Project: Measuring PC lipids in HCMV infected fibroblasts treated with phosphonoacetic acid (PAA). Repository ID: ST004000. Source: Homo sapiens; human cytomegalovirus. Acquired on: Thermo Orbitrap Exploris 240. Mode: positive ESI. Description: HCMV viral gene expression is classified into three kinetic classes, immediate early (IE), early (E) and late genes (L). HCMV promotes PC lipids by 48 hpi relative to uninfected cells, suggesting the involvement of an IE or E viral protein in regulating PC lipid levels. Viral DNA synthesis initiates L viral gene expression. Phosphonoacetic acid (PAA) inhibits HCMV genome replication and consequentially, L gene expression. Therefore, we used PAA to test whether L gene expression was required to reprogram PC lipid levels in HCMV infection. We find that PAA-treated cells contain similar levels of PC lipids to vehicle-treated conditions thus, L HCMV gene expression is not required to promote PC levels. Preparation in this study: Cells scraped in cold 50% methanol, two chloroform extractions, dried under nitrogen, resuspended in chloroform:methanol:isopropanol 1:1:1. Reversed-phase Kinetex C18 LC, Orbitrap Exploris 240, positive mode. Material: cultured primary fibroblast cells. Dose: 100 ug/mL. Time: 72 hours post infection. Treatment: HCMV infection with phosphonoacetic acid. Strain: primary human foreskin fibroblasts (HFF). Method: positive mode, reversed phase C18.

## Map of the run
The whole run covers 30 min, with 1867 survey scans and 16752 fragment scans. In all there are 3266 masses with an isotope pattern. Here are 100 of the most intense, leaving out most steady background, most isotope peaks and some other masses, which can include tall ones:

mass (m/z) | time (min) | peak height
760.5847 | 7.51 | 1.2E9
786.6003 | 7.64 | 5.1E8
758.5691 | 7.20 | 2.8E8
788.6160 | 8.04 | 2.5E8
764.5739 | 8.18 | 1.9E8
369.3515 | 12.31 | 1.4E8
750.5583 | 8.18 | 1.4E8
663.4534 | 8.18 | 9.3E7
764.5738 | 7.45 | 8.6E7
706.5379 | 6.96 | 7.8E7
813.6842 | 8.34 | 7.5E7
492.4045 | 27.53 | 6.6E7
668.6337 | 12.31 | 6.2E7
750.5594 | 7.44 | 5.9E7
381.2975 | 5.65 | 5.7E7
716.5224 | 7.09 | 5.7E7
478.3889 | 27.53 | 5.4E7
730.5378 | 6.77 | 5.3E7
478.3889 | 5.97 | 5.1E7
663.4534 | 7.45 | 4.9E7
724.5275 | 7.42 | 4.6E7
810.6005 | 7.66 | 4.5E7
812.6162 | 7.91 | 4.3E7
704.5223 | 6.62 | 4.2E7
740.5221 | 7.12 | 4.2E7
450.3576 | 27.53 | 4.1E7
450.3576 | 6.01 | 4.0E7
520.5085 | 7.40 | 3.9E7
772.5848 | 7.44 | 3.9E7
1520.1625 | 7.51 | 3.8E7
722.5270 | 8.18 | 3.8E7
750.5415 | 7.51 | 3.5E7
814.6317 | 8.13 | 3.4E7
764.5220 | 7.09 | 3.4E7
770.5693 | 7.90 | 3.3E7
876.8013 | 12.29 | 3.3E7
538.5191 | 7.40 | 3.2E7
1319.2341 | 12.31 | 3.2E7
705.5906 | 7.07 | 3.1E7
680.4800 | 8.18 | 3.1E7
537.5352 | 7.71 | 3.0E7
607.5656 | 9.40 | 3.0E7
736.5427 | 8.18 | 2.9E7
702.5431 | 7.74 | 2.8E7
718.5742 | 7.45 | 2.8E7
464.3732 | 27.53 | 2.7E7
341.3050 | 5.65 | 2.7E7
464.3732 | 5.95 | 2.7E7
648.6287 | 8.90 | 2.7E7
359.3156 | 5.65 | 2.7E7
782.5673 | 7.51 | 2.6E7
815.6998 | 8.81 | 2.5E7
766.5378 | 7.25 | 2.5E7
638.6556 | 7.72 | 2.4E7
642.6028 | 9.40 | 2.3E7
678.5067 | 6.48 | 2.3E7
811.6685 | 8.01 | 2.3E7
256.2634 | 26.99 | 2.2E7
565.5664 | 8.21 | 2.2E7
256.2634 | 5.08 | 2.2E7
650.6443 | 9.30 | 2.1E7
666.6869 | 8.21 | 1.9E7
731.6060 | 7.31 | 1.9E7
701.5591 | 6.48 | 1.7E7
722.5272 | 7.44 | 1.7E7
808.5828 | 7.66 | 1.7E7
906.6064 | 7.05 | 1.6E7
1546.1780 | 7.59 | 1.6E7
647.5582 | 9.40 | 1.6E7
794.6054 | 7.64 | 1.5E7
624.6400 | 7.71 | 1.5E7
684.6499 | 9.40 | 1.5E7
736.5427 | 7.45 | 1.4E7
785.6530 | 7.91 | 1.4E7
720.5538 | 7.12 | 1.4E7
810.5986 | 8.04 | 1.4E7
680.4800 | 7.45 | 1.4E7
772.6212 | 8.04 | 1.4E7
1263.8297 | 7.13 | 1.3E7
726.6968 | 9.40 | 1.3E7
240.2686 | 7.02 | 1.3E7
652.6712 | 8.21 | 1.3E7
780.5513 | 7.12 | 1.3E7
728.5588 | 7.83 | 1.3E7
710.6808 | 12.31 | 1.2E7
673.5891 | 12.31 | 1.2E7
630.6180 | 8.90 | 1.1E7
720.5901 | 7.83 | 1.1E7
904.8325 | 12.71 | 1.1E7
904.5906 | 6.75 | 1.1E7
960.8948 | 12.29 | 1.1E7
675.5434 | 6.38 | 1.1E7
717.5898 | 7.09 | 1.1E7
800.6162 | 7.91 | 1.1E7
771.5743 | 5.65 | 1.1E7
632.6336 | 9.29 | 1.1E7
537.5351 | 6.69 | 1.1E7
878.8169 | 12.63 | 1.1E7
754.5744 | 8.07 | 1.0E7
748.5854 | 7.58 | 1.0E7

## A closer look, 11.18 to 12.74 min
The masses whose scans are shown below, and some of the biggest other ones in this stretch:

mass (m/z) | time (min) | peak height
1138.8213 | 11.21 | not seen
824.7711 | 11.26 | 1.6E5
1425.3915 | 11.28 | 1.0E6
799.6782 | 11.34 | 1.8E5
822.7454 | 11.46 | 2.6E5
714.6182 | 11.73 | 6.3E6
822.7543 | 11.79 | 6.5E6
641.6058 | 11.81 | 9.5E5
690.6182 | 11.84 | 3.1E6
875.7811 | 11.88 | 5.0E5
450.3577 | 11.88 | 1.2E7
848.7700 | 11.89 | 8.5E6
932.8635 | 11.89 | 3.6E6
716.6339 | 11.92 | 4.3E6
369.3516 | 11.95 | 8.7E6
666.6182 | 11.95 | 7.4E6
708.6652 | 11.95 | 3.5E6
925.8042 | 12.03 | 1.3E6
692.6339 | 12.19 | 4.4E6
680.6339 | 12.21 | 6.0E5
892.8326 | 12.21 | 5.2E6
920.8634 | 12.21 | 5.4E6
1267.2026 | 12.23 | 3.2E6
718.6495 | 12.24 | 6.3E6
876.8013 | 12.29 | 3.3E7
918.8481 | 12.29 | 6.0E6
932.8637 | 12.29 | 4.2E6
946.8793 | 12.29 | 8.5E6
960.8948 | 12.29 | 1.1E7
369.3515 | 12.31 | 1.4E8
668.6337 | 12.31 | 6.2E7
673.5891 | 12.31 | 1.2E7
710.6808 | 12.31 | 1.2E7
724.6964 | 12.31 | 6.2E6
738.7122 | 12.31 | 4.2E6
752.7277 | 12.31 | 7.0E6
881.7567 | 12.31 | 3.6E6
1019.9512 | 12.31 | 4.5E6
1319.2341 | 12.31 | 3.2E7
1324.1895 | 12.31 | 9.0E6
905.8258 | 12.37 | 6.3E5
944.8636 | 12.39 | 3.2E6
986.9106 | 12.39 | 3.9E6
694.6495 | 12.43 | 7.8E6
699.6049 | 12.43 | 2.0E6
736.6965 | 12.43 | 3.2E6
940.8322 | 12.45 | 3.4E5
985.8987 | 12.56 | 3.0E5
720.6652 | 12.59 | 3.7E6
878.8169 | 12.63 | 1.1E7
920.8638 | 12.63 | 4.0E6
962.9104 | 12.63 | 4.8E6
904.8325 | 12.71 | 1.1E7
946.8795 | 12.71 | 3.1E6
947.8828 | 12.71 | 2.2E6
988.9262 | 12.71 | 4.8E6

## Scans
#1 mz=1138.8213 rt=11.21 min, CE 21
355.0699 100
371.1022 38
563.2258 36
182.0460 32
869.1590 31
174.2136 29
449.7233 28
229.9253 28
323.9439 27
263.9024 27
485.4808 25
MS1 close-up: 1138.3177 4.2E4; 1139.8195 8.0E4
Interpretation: Likely siloxane background ion. A better scan would help confirm this.

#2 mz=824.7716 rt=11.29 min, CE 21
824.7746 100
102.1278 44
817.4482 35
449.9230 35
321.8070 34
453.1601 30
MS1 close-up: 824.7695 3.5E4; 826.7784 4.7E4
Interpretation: Ion formula probably C51H102NO6+.

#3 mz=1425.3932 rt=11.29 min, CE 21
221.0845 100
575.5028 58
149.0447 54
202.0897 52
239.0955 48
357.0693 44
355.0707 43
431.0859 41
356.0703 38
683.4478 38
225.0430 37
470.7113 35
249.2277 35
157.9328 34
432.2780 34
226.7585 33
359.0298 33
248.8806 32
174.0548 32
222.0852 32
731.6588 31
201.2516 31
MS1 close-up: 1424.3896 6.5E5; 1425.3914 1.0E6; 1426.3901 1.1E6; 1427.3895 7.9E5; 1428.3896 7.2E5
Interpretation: Likely siloxane background ion. A better scan would help confirm this.

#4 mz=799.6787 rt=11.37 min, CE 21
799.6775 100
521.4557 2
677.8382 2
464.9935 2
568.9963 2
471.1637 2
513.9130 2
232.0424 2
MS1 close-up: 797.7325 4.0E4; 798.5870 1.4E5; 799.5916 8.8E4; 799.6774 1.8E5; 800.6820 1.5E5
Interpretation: Ion formula probably C49H92NaO6+. Another ion of the same compound would help confirm this.

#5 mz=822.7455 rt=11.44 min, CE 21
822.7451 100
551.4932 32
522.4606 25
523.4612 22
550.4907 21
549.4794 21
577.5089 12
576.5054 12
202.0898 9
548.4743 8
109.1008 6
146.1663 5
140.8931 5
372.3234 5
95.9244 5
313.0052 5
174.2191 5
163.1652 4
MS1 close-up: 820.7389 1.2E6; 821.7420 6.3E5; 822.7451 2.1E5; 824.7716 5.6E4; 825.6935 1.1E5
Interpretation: Ion formula probably C51H98NO6+. The selected precursor is its M+2 isotope peak.

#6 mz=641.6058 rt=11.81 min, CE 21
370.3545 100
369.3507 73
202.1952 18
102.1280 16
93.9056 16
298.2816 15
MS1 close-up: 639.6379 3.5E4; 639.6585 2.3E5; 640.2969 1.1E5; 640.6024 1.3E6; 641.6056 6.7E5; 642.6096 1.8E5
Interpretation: Composition C43H78NO2+; not identified further. The selected precursor is its M+1 isotope peak.

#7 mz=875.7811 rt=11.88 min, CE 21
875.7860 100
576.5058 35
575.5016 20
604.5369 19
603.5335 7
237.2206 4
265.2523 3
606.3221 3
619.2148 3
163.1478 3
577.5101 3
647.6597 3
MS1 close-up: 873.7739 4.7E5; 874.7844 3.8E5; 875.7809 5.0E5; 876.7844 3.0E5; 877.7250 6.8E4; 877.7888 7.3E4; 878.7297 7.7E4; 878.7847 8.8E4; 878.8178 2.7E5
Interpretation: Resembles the [M+NH4]+ spectrum of TG 50:3 (m/z 846.7545); the precursor differs by +CH3N. (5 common, 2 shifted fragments) That gives C54H99NO6 ([M+NH4]+). The link is tentative.
Peak formulas, by exact mass: 875.7860 C54H103N2O6+ (precursor) | 603.5335 C39H71O4+ | 575.5016 C37H67O4+ | 265.2523 C18H33O+ | 237.2206 C16H29O+

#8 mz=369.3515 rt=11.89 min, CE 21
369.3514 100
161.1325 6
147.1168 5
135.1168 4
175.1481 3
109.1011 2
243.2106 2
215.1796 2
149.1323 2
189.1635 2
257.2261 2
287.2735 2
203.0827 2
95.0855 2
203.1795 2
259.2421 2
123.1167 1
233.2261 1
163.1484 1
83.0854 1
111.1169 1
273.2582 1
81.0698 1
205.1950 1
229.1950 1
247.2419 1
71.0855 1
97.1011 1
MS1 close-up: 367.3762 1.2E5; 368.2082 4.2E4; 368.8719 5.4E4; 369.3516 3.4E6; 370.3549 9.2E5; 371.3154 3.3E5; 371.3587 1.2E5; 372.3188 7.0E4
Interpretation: Composition C27H45+; not identified further. Likely class: Steroids and steroid derivatives. May be an in-source fragment.
Peak formulas, by exact mass: 369.3514 C27H45+ (precursor) | 287.2735 C21H35+ | 273.2582 C20H33+ | 259.2421 C19H31+ | 257.2261 C19H29+ | 247.2419 C18H31+ | 243.2106 C18H27+ | 233.2261 C17H29+ | 229.1950 C17H25+ | 215.1796 C16H23+ | 205.1950 C15H25+ | 203.1795 C15H23+ | 189.1635 C14H21+ | 175.1481 C13H19+ | 163.1484 C12H19+ | 161.1325 C12H17+ | 149.1323 C11H17+ | 147.1168 C11H15+ | 135.1168 C10H15+ | 123.1167 C9H15+ | 111.1169 C8H15+ | 109.1011 C8H13+ | 97.1011 C7H13+ | 95.0855 C7H11+ | 83.0854 C6H11+ | 81.0698 C6H9+ | 71.0855 C5H11+

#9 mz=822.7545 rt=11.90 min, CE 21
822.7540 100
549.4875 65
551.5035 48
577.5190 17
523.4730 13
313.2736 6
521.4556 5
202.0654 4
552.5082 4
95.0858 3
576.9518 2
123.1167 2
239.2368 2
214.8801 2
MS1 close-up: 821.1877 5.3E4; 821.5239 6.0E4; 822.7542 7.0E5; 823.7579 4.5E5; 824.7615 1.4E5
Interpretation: Lipid: TG 48:1 (C51H96O6, [M+NH4]+). Only the total of carbons and double bonds is known.
Peak formulas, by exact mass: 822.7540 C51H100NO6+ (precursor) | 577.5190 C37H69O4+ | 551.5035 C35H67O4+ | 549.4875 C35H65O4+ | 523.4730 C33H63O4+ | 521.4556 C33H61O4+ | 313.2736 C19H37O3+ | 95.0858 C7H11+

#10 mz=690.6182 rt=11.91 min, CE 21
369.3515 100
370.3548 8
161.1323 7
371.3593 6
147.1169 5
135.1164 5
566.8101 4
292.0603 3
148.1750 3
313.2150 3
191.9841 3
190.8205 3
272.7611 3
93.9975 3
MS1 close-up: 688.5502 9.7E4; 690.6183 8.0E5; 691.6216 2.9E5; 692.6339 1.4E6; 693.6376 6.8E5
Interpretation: Lipid: CE 20:4 (C47H76O2, [M+NH4]+). Double-bond position and branching are not determined.
Peak formulas, by exact mass: 369.3515 C27H45+ | 161.1323 C12H17+ | 147.1169 C11H15+ | 135.1164 C10H15+

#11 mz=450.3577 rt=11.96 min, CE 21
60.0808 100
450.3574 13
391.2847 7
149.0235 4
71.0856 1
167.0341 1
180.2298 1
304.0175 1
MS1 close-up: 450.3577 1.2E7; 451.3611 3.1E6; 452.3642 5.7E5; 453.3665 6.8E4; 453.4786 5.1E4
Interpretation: Composition C27H48NO4+; not identified further.
Peak formulas, by exact mass: 450.3574 C27H48NO4+ (precursor) | 391.2847 C24H39O4+ | 149.0235 C8H5O3+ | 60.0808 C3H10N+

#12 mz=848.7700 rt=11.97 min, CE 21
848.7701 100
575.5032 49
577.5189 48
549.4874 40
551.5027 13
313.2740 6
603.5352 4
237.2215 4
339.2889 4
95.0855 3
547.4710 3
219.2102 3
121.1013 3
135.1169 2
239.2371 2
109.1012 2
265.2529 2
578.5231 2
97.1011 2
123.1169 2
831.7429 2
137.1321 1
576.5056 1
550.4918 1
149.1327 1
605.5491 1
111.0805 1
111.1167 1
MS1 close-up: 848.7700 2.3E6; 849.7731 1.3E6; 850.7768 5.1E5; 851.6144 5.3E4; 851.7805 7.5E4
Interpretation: triacylglycerol; TG 50:2; C53H98O6; [M+NH4]+. Only the total of carbons and double bonds is known.
Peak formulas, by exact mass: 848.7701 C53H102NO6+ (precursor) | 603.5352 C39H71O4+ | 577.5189 C37H69O4+ | 575.5032 C37H67O4+ | 551.5027 C35H67O4+ | 549.4874 C35H65O4+ | 547.4710 C35H63O4+ | 339.2889 C21H39O3+ | 313.2740 C19H37O3+ | 265.2529 C18H33O+ | 239.2371 C16H31O+ | 237.2215 C16H29O+ | 219.2102 C16H27+ | 135.1169 C10H15+ | 121.1013 C9H13+ | 109.1012 C8H13+ | 97.1011 C7H13+ | 95.0855 C7H11+

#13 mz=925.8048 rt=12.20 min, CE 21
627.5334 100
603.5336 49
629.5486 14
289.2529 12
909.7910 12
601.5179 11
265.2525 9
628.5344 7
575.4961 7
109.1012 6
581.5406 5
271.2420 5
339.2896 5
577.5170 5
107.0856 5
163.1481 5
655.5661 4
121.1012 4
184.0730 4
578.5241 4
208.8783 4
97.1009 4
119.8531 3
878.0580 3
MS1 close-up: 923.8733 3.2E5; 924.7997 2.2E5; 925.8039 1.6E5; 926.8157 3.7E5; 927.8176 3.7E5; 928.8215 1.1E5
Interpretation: Ion formula probably C59H106NO6+.

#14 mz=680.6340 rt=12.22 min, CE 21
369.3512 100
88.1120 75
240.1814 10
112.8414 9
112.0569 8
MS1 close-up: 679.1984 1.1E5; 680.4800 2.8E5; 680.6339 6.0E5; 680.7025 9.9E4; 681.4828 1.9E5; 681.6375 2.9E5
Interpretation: Ion formula probably C46H82NO2+.
Peak formulas, by exact mass: 369.3512 C27H45+

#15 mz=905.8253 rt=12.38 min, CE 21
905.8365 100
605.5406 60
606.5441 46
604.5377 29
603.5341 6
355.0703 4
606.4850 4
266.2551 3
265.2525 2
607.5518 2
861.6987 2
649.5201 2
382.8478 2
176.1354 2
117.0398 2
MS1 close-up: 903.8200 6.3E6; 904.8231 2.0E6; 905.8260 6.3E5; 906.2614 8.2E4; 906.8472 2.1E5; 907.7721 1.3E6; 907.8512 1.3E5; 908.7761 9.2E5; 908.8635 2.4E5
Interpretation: Ion formula probably C56H109N2O6+. Another ion of the same compound would help confirm this.
Peak formulas, by exact mass: 905.8365 C56H109N2O6+ (precursor) | 606.5441 C38H72NO4+ | 603.5341 C39H71O4+ | 265.2525 C18H33O+

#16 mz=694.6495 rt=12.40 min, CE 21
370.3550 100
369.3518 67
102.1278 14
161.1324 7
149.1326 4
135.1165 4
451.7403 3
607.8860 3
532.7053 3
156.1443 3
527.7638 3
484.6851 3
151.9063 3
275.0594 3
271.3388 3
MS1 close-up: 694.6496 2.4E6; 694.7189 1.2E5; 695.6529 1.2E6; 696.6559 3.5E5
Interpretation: Composition C47H84NO2+; not identified further. Some main peaks are unassigned, so the spectrum may be mixed.

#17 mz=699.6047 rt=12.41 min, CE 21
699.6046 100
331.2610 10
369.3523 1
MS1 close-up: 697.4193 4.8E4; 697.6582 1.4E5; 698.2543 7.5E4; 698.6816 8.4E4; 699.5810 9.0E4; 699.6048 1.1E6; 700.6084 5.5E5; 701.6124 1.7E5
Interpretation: Lipid CE 20:2 (C47H80O2, [M+Na]+); chains and positions are not fixed.
Peak formulas, by exact mass: 699.6046 C47H80NaO2+ (precursor) | 369.3523 C27H45+ | 331.2610 C20H36NaO2+

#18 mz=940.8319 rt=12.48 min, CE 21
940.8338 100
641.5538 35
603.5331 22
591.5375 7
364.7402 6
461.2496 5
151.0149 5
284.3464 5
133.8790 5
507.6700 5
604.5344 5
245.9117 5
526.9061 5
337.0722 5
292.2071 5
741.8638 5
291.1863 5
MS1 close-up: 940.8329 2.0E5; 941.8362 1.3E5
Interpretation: Ion formula probably C60H110NO6+.

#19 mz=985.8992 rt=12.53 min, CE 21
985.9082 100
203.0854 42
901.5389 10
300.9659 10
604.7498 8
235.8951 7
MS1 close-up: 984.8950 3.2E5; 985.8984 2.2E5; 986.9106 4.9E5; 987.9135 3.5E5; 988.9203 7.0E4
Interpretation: Ion formula probably C63H118NO6+.

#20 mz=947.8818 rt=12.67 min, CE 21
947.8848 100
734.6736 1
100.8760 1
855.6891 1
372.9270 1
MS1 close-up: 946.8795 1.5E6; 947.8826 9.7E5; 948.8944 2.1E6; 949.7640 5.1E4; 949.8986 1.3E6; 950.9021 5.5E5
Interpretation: Ion formula probably C60H116NO6+. The selected precursor is its M+1 isotope peak.

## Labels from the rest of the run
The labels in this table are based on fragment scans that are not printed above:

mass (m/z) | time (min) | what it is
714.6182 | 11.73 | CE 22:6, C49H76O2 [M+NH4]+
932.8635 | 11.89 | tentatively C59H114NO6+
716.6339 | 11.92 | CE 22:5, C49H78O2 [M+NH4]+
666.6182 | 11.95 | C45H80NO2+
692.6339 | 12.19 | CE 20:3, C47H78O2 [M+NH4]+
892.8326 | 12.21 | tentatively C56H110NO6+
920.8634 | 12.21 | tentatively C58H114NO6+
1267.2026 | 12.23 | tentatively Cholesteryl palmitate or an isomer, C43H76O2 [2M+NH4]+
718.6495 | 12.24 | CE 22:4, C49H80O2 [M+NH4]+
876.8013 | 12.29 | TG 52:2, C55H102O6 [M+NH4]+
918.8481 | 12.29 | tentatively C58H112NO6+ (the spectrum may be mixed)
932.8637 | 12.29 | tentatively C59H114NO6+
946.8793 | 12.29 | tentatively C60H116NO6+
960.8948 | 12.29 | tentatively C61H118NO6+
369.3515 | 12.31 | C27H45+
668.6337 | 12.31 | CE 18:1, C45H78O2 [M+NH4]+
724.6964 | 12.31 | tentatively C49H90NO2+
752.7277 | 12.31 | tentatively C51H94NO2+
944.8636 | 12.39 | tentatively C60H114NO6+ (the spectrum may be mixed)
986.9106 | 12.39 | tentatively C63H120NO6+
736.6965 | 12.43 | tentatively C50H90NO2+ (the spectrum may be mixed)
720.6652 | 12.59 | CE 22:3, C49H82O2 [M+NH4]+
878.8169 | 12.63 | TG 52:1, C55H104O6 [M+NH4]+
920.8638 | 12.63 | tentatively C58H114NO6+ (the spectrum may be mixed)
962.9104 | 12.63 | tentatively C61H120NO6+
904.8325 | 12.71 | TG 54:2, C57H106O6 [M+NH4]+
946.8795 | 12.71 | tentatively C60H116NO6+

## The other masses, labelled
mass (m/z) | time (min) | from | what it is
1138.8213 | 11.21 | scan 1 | probably a siloxane background ion (not in the survey scan, so doubtful)
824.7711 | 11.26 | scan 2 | tentatively C51H102NO6+
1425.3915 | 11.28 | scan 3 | probably a siloxane background ion
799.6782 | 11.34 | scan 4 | tentatively C49H92NaO6+
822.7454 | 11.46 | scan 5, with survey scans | probably an isotope peak of 820.7388
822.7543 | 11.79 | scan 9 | TG 48:1, C51H96O6 [M+NH4]+
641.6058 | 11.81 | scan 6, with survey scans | probably an isotope peak of 640.6025
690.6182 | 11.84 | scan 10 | CE 20:4, C47H76O2 [M+NH4]+
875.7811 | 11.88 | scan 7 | probably C54H99NO6 [M+NH4]+
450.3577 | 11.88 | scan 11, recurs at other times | C27H48NO4+ (perhaps background, or a peak's tail)
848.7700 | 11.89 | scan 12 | TG 50:2, C53H98O6 [M+NH4]+
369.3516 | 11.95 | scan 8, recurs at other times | C27H45+ (perhaps background, or a peak's tail)
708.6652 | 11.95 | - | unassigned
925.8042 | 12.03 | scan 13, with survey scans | probably an isotope peak of 924.8011
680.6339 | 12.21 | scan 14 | tentatively C46H82NO2+
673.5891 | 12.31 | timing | probably [M+Na]+ of the molecule that gives 668.6337 (CE 18:1)
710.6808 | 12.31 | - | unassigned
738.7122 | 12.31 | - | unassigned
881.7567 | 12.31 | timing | probably [M+Na]+ of the molecule that gives 876.8013 (TG 52:2)
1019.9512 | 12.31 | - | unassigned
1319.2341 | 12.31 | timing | probably [2M+NH4]+ of the molecule that gives 668.6337 (CE 18:1)
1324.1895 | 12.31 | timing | probably [2M+Na]+ of the molecule that gives 668.6337 (CE 18:1)
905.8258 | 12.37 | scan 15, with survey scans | probably an isotope peak of 902.8168, and not the ion that its scan alone suggests
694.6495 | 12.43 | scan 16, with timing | probably [M+NH4]+ of the molecule that gives 699.6049 (CE 20:2)
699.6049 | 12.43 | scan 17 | CE 20:2, C47H80O2 [M+Na]+
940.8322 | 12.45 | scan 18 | tentatively C60H110NO6+
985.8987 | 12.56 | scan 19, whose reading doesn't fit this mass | unassigned
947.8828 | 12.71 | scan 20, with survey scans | probably an isotope peak of 946.8795
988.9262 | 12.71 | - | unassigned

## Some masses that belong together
- At 12.29 min, 2 masses probably come from one molecule, TG 52:2 (C55H102O6): 876.8013 [M+NH4]+ and 881.7567 [M+Na]+.
- At 12.31 min, 4 masses probably come from one molecule, CE 18:1 (C45H78O2): 668.6337 [M+NH4]+, 673.5891 [M+Na]+, 1324.1895 [2M+Na]+ and 1319.2341 [2M+NH4]+.
- At 12.43 min, 2 masses probably come from one molecule, CE 20:2 (C47H80O2): 699.6049 [M+Na]+ and 694.6495 [M+NH4]+.